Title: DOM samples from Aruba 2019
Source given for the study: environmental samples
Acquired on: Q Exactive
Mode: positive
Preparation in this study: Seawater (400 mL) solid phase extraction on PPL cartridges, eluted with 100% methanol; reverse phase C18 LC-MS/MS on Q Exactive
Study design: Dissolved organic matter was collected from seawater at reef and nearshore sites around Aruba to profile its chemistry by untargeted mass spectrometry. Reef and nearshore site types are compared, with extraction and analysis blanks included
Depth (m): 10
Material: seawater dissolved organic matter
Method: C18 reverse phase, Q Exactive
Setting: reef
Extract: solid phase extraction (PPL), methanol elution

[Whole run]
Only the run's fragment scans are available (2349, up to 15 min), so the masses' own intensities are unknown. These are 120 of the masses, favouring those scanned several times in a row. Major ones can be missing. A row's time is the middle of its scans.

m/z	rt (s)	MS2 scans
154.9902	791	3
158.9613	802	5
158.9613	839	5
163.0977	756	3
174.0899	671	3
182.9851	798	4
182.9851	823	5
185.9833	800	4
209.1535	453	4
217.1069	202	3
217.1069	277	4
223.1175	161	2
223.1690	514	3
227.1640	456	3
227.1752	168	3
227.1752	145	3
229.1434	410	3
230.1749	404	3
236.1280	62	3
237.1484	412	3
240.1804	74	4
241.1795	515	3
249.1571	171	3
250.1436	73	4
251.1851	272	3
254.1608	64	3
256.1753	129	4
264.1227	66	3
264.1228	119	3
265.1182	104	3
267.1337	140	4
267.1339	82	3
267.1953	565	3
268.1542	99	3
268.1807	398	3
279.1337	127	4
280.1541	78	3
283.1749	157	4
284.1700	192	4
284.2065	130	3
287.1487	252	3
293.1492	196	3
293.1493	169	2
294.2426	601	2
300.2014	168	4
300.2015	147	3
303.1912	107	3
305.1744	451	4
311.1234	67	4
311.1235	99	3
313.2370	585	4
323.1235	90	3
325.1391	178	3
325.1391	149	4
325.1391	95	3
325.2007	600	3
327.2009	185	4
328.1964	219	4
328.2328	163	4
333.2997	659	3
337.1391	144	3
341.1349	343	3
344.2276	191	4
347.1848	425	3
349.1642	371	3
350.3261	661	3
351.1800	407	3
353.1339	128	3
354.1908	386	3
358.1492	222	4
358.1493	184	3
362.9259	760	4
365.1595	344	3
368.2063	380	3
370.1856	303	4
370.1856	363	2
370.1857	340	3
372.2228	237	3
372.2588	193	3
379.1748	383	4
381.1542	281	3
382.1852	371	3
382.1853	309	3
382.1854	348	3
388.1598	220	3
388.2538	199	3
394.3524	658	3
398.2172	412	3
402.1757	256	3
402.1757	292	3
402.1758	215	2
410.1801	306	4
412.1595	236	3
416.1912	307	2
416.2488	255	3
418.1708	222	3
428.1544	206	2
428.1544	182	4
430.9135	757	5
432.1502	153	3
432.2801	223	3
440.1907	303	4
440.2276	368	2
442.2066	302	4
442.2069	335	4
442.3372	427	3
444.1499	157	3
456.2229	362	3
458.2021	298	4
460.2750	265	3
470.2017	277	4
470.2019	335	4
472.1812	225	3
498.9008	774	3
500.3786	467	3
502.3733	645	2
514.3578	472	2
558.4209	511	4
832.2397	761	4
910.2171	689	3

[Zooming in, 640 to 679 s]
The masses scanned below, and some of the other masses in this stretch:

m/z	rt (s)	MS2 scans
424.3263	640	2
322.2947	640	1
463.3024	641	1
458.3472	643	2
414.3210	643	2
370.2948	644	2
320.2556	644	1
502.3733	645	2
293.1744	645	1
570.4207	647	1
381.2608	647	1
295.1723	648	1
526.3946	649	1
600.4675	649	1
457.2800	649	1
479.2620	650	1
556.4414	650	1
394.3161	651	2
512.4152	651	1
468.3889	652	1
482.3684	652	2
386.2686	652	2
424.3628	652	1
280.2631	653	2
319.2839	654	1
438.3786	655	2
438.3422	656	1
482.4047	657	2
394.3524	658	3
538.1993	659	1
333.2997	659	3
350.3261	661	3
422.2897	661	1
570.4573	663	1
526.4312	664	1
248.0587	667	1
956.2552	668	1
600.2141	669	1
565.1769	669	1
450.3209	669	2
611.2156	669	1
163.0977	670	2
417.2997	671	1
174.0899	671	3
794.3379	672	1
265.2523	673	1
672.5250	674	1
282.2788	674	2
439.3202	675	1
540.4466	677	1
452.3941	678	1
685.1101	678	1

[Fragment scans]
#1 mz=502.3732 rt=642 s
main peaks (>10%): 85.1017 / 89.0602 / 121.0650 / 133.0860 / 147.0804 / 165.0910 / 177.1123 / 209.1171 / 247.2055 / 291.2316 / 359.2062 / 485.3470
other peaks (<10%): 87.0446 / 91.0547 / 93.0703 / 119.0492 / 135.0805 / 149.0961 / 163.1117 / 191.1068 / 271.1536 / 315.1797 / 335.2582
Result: Ion C27H52NO7+, likely [M+NH4]+ of C27H48O7; structure open. (p = 1.00). Likely class: Benzene and substituted derivatives.
Ranked candidates for C27H48O7 [M+NH4]+: CCCCCCC(C)(C)c1ccc(OCCOCCOCCOCCOCCOCCO)cc1, p=21%; CCCCCCCCCc1ccc(OCCOCCOCCOCCOCCOCCO)cc1, p=14%; something else, p=65%
Annotated peaks: 85.1017 C6H13+; 87.0446 C4H7O2+; 93.0703 C7H9+; 121.0650 C8H9O+; 135.0805 C9H11O+; 147.0804 C10H11O+; 149.0961 C10H13O+; 163.1117 C11H15O+; 165.0910 C10H13O2+; 209.1171 C12H17O3+; 247.2055 C17H27O+; 271.1536 C14H23O5+; 359.2062 C18H31O7+; 485.3470 C27H49O7+

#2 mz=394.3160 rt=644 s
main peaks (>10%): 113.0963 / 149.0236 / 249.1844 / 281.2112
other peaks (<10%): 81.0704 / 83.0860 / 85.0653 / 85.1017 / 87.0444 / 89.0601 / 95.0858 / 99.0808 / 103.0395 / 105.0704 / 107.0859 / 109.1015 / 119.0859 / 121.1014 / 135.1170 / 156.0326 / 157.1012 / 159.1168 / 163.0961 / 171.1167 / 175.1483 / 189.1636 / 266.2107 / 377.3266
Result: Ion C20H44NO6+, likely [M+NH4]+ of C20H40O6; structure open. (p = 0.73).
Annotated peaks: 81.0704 C6H9+; 85.0653 C5H9O+; 85.1017 C6H13+; 87.0444 C4H7O2+; 89.0601 C4H9O2+; 95.0858 C7H11+; 103.0395 C4H7O3+; 105.0704 C8H9+; 107.0859 C8H11+; 109.1015 C8H13+; 113.0963 C7H13O+; 119.0859 C9H11+; 135.1170 C10H15+; 163.0961 C7H15O4+; 189.1636 C14H21+; 281.2112 C17H29O3+

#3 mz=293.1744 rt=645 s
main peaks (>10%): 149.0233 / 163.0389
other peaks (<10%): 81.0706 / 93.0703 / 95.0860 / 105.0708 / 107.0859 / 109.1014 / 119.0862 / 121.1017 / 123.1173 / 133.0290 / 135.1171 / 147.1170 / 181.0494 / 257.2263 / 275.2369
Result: [M+H]+ of C17H24O4; a weak lead is 2-nonoxycarbonylbenzoic acid, CCCCCCCCCOC(=O)c1ccccc1C(=O)O or something close to it. (p = 0.50).
Annotated peaks: 109.1014 C8H13+; 149.0233 C8H5O3+; 163.0389 C9H7O3+; 181.0494 C9H9O4+

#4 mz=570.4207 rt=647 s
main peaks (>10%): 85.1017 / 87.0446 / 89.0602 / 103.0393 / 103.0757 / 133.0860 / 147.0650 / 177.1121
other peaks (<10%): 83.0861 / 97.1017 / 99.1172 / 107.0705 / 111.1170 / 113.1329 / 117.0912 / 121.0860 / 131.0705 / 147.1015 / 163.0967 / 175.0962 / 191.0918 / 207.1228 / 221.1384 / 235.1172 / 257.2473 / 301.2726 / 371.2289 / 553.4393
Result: [M+NH4]+ of C28H56O10; a weak lead is CCCCCCCCCCCCOCCOCCOCCOCCOCCOCCOCCOCC(=O)O or something close to it. (p = 0.54).
Annotated peaks: 85.1017 C6H13+; 87.0446 C4H7O2+; 89.0602 C4H9O2+; 97.1017 C7H13+; 103.0393 C4H7O3+; 103.0757 C5H11O2+; 111.1170 C8H15+; 117.0912 C6H13O2+; 131.0705 C6H11O3+; 133.0860 C6H13O3+; 147.0650 C6H11O4+; 147.1015 C7H15O3+; 177.1121 C8H17O4+; 235.1172 C10H19O6+; 257.2473 C16H33O2+

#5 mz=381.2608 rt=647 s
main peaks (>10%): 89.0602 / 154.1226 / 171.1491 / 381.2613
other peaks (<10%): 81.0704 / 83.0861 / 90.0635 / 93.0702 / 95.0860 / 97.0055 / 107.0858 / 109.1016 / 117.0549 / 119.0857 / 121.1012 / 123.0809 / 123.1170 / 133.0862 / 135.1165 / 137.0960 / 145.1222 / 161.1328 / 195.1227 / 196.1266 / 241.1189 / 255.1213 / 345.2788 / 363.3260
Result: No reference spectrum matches. No formula scored well. Fragments with one fitting formula: 171.1491 C9H19N2O+, 161.1328 C12H17+, 154.1226 C9H16NO+, 145.1222 C8H17O2+, 137.0960 C9H13O+, 133.0862 C6H13O3+, 123.1170 C9H15+, 123.0809 C8H11O+, 121.1012 C9H13+, 119.0857 C9H11+, 117.0549 C5H9O3+, 109.1016 C8H13+, 107.0858 C8H11+, 95.0860 C7H11+, 93.0702 C7H9+, 89.0602 C4H9O2+, 83.0861 C6H11+, 81.0704 C6H9+. Possible markers: 133.0862 (polyethylene glycol unit), 89.0602 (polyethylene glycol unit).

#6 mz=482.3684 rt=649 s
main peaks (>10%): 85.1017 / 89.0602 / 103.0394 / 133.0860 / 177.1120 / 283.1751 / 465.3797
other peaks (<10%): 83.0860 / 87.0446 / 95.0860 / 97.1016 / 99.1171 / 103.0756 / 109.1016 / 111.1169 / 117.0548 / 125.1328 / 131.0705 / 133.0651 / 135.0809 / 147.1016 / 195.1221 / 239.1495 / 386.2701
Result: Ion C24H52NO8+, likely [M+NH4]+ of C24H48O8; structure open. (p = 0.82).
Ranked candidates for C24H48O8 [M+NH4]+: 3,6,9,12,15,18-Hexaoxatriacontanoic acid, CCCCCCCCCCCCOCCOCCOCCOCCOCCOCC(=O)O, p=24%; something else, p=76%
Annotated peaks: 85.1017 C6H13+; 87.0446 C4H7O2+; 89.0602 C4H9O2+; 97.1016 C7H13+; 103.0394 C4H7O3+; 103.0756 C5H11O2+; 111.1169 C8H15+; 133.0860 C6H13O3+; 177.1120 C8H17O4+; 283.1751 C12H27O7+

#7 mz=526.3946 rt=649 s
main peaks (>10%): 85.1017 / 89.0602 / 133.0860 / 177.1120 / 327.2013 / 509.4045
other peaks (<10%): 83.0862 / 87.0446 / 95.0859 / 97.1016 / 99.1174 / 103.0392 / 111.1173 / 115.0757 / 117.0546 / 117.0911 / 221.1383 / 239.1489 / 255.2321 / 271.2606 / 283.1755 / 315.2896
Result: Ion C26H56NO9+, likely [M+NH4]+ of C26H52O9; structure open. (p = 0.78).
Ranked candidates for C26H52O9 [M+NH4]+: CCCCCCCCCCCOCCOCCOCCOCCOCCOCCOCCOC=O (in silico), p=14%; something else, p=86%
Annotated peaks: 85.1017 C6H13+; 87.0446 C4H7O2+; 89.0602 C4H9O2+; 103.0392 C4H7O3+; 117.0546 C5H9O3+; 117.0911 C6H13O2+; 133.0860 C6H13O3+; 177.1120 C8H17O4+; 315.2896 C19H39O3+; 327.2013 C14H31O8+

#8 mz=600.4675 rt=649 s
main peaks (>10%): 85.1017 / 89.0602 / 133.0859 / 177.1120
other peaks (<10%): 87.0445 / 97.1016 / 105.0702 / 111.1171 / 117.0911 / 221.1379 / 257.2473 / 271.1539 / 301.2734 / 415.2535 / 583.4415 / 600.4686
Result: [M+NH4]+ of C30H62O10; a weak lead is CCCCCCCCCCOCC(C)OCC(C)OCCOCCOCCOCCOCCOCCOCCO or something close to it. (p = 0.50).
Annotated peaks: 85.1017 C6H13+; 87.0445 C4H7O2+; 89.0602 C4H9O2+; 97.1016 C7H13+; 105.0702 C8H9+; 117.0911 C6H13O2+; 133.0859 C6H13O3+; 177.1120 C8H17O4+; 257.2473 C16H33O2+; 301.2734 C18H37O3+; 583.4415 C30H63O10+; 600.4686 C30H66NO10+ precursor

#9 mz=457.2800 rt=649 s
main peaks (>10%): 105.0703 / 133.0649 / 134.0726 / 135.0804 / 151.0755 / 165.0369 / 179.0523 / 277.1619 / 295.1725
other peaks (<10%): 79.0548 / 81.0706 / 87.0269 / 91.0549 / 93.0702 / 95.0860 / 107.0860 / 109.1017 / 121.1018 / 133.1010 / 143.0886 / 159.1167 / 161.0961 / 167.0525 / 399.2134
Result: Ion C25H45O3S2+, likely [M+H]+ of C25H44O3S2; structure open. (p = 0.81).
Annotated peaks: 95.0860 C7H11+; 105.0703 C8H9+; 121.1018 C9H13+; 133.0649 C9H9O+; 134.0726 C9H10O+•; 135.0804 C9H11O+; 143.0886 C8H15S+; 151.0755 C9H11O2+; 165.0369 C9H9OS+; 167.0525 C9H11OS+; 179.0523 C10H11OS+; 277.1619 C17H25OS+; 295.1725 C17H27O2S+

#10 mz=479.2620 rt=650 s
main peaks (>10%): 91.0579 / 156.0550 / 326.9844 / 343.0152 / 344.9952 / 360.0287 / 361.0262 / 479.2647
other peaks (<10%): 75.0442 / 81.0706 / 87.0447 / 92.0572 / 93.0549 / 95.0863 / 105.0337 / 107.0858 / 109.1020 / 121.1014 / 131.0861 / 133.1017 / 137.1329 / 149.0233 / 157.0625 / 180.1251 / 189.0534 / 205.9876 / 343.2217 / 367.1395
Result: Appears at about the same time as scan 9, and together they fit one molecule, C25H44O3S2, as [M+H]+ there and [M+Na]+ here. The ion is then C25H44NaO3S2+.

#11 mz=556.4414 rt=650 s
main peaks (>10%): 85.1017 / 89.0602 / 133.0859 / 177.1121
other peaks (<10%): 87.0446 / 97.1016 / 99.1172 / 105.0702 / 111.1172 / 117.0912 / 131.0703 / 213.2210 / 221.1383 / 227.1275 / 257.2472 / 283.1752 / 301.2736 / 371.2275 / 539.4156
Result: [M+NH4]+ of C28H58O9; a weak lead is Octaethylene glycol monododecyl ether, CCCCCCCCCCCCOCCOCCOCCOCCOCCOCCOCCOCCO or something close to it. (p = 0.58).
Annotated peaks: 85.1017 C6H13+; 87.0446 C4H7O2+; 89.0602 C4H9O2+; 97.1016 C7H13+; 117.0912 C6H13O2+; 131.0703 C6H11O3+; 133.0859 C6H13O3+; 177.1121 C8H17O4+; 257.2472 C16H33O2+; 371.2275 C16H35O9+; 539.4156 C28H59O9+

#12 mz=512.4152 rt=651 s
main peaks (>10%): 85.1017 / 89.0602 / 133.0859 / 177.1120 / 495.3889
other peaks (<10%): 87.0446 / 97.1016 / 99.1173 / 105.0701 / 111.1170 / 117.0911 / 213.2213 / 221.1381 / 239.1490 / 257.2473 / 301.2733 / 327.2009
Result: [M+NH4]+ of C26H54O8; a weak lead is Dodecylheptaglycol, CCCCCCCCCCCCOCCOCCOCCOCCOCCOCCOCCO or something close to it. (p = 0.54).
Annotated peaks: 85.1017 C6H13+; 87.0446 C4H7O2+; 89.0602 C4H9O2+; 97.1016 C7H13+; 117.0911 C6H13O2+; 133.0859 C6H13O3+; 177.1120 C8H17O4+; 257.2473 C16H33O2+; 327.2009 C14H31O8+; 495.3889 C26H55O8+

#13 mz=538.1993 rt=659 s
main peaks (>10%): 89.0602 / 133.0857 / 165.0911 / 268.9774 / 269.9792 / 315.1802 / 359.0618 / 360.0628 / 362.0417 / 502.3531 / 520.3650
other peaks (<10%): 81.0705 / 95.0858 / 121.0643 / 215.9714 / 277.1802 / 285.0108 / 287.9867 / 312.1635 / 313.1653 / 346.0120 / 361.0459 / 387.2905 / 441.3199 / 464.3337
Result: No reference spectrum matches. No formula scored well. Fragments with one fitting formula: 133.0857 C6H13O3+, 95.0858 C7H11+, 89.0602 C4H9O2+. Possible markers: 89.0602 (polyethylene glycol unit).

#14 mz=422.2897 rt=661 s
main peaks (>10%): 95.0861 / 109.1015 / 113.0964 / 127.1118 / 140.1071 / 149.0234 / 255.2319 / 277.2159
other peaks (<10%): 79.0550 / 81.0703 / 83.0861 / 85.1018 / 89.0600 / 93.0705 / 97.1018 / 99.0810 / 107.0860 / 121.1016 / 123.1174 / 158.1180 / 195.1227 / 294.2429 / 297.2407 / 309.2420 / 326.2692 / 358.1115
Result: Composition C24H40NO5+; not identified further. (p = 0.95).
Annotated peaks: 81.0703 C6H9+; 83.0861 C6H11+; 85.1018 C6H13+; 95.0861 C7H11+; 99.0810 C6H11O+; 109.1015 C8H13+; 113.0964 C7H13O+; 121.1016 C9H13+; 127.1118 C8H15O+; 140.1071 C8H14NO+; 149.0234 C8H5O3+; 158.1180 C8H16NO2+; 255.2319 C16H31O2+; 277.2159 C18H29O2+; 294.2429 C18H32NO2+; 309.2420 C19H33O3+

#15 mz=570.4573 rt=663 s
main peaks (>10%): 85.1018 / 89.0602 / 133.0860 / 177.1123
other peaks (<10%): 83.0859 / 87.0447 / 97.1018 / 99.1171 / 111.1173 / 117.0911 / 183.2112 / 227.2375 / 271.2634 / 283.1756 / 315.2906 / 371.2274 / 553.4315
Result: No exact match. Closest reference: Polidocanol, CCCCCCCCCCCCOCCOCCOCCOCCOCCOCCOCCOCCOCCO ([M+NH4]+ 600.4681), shifted by -30.0106 (-CH2O). That gives C29H60O9 ([M+NH4]+). The scaffold is a hypothesis.
Annotated peaks: 83.0859 C6H11+; 85.1018 C6H13+; 87.0447 C4H7O2+; 89.0602 C4H9O2+; 97.1018 C7H13+; 99.1171 C7H15+; 111.1173 C8H15+; 117.0911 C6H13O2+; 133.0860 C6H13O3+; 177.1123 C8H17O4+; 183.2112 C13H27+; 227.2375 C15H31O+; 271.2634 C17H35O2+; 283.1756 C12H27O7+; 371.2274 C16H35O9+; 553.4315 C29H61O9+

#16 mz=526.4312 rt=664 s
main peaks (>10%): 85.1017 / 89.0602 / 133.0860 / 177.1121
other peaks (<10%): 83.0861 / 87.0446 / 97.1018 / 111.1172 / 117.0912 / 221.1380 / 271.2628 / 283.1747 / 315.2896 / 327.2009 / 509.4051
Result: Ion C27H60NO8+, likely [M+NH4]+ of C27H56O8; structure open. (p = 0.97).
Ranked candidates for C27H56O8 [M+NH4]+: CCCCCCCCCCCCCOCCOCCOCCOCCOCCOCCOCCO, p=19%; CCCCCCCCCCCC(C)OCCOCCOCCOCCOCCOCCOCCO (in silico), p=10%; something else, p=71%
Annotated peaks: 85.1017 C6H13+; 97.1018 C7H13+; 117.0912 C6H13O2+; 271.2628 C17H35O2+; 327.2009 C14H31O8+; 509.4051 C27H57O8+

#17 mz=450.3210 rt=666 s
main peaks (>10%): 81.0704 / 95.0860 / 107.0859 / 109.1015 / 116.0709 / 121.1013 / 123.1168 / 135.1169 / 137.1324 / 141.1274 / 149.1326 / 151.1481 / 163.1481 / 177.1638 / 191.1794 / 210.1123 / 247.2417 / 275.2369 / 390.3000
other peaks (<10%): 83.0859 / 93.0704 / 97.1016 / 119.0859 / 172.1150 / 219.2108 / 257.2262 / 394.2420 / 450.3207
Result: Composition C26H44NO5+; not identified further. (p = 0.99).
Annotated peaks: 81.0704 C6H9+; 83.0859 C6H11+; 93.0704 C7H9+; 95.0860 C7H11+; 97.1016 C7H13+; 107.0859 C8H11+; 109.1015 C8H13+; 116.0709 C5H10NO2+; 119.0859 C9H11+; 121.1013 C9H13+; 123.1168 C9H15+; 135.1169 C10H15+; 137.1324 C10H17+; 141.1274 C9H17O+; 149.1326 C11H17+; 151.1481 C11H19+; 163.1481 C12H19+; 177.1638 C13H21+; 191.1794 C14H23+; 210.1123 C11H16NO3+; 219.2108 C16H27+; 247.2417 C18H31+; 257.2262 C19H29+; 275.2369 C19H31O+; 390.3000 C24H40NO3+; 450.3207 C26H44NO5+ precursor

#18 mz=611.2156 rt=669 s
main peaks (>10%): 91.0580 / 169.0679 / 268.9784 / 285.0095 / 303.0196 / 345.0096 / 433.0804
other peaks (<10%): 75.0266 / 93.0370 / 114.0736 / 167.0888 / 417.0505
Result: Likely siloxane background ion. A better scan would help confirm this. (p = 0.93)

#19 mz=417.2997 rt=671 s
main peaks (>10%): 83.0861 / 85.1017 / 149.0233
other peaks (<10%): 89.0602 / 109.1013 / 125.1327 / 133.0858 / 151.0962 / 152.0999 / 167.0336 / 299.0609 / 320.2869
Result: Ion formula probably C26H41O4+. (p = 0.78).
Annotated peaks: 83.0861 C6H11+; 85.1017 C6H13+; 125.1327 C9H17+; 149.0233 C8H5O3+; 151.0962 C6H15O4+

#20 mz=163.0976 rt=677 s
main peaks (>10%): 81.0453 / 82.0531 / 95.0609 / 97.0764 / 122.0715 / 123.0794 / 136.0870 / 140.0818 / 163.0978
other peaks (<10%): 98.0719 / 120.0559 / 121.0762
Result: Composition C8H11N4+; not identified further. (p = 1.00).
Annotated peaks: 81.0453 C4H5N2+; 95.0609 C5H7N2+; 97.0764 C5H9N2+; 121.0762 C7H9N2+; 122.0715 C6H8N3+; 123.0794 C6H9N3+•; 136.0870 C7H10N3+; 163.0978 C8H11N4+ precursor

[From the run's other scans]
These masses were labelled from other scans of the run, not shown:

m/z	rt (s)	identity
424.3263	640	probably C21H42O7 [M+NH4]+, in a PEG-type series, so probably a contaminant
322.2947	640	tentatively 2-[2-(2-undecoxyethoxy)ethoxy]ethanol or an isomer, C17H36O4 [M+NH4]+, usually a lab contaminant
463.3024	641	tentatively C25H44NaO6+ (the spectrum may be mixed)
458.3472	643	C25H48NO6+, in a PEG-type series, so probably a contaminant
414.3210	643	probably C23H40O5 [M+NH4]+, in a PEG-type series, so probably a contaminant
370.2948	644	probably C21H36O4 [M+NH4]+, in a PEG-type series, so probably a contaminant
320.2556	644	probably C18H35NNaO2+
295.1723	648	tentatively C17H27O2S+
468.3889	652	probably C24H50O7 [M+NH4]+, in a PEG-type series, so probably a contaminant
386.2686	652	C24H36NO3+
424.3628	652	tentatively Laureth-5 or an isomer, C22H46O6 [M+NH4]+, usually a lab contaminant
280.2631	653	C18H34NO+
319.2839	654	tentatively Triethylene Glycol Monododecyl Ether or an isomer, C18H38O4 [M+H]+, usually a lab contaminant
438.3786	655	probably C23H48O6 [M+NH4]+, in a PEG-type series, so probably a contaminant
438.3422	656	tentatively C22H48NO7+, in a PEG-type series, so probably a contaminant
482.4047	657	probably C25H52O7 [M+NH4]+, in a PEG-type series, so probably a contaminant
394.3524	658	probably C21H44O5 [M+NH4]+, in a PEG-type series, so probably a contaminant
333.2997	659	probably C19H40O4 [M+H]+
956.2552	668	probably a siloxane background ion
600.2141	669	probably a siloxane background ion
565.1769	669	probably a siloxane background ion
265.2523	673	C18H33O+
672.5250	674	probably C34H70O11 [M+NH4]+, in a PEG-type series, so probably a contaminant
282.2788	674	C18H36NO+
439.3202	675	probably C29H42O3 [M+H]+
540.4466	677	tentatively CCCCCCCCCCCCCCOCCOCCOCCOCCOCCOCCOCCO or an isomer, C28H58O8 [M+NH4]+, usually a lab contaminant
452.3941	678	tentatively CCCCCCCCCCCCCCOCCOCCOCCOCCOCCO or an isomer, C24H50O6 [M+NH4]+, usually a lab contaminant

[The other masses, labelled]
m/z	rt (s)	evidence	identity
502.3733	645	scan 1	probably C27H48O7 [M+NH4]+, in a PEG-type series, so probably a contaminant
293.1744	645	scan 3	tentatively 2-nonoxycarbonylbenzoic acid or an isomer, C17H24O4 [M+H]+, usually a lab contaminant
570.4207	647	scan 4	tentatively CCCCCCCCCCCCOCCOCCOCCOCCOCCOCCOCCOCC(=O)O or an isomer, C28H56O10 [M+NH4]+, usually a lab contaminant
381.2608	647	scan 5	not assigned
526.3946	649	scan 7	probably C26H52O9 [M+NH4]+, in a PEG-type series, so probably a contaminant
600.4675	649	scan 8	tentatively CCCCCCCCCCOCC(C)OCC(C)OCCOCCOCCOCCOCCOCCOCCO or an isomer, C30H62O10 [M+NH4]+, usually a lab contaminant
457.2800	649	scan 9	probably C25H44O3S2 [M+H]+
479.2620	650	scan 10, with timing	probably [M+Na]+ of the molecule that gives 457.2800 (C25H44O3S2)
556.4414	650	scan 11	tentatively Octaethylene glycol monododecyl ether or an isomer, C28H58O9 [M+NH4]+, usually a lab contaminant
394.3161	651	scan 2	probably C20H40O6 [M+NH4]+, in a PEG-type series, so probably a contaminant
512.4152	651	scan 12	tentatively Dodecylheptaglycol or an isomer, C26H54O8 [M+NH4]+, usually a lab contaminant
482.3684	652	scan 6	probably C24H48O8 [M+NH4]+, in a PEG-type series, so probably a contaminant
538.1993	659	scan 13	not assigned
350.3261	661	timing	probably [M+NH4]+ of the molecule that gives 333.2997 (C19H40O4)
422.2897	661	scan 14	C24H40NO5+
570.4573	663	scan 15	probably C29H60O9 [M+NH4]+, in a PEG-type series, so probably a contaminant
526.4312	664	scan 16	probably C27H56O8 [M+NH4]+, in a PEG-type series, so probably a contaminant
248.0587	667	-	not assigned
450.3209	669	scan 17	C26H44NO5+
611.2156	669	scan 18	probably a siloxane background ion
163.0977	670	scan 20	C8H11N4+
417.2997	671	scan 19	tentatively C26H41O4+
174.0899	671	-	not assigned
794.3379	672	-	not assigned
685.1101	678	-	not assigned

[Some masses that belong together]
- At 649 s, 2 masses probably come from one molecule, C25H44O3S2: 457.2800 [M+H]+ and 479.2620 [M+Na]+.
- At 659 s, 2 masses probably come from one molecule, C19H40O4: 333.2997 [M+H]+ and 350.3261 [M+NH4]+.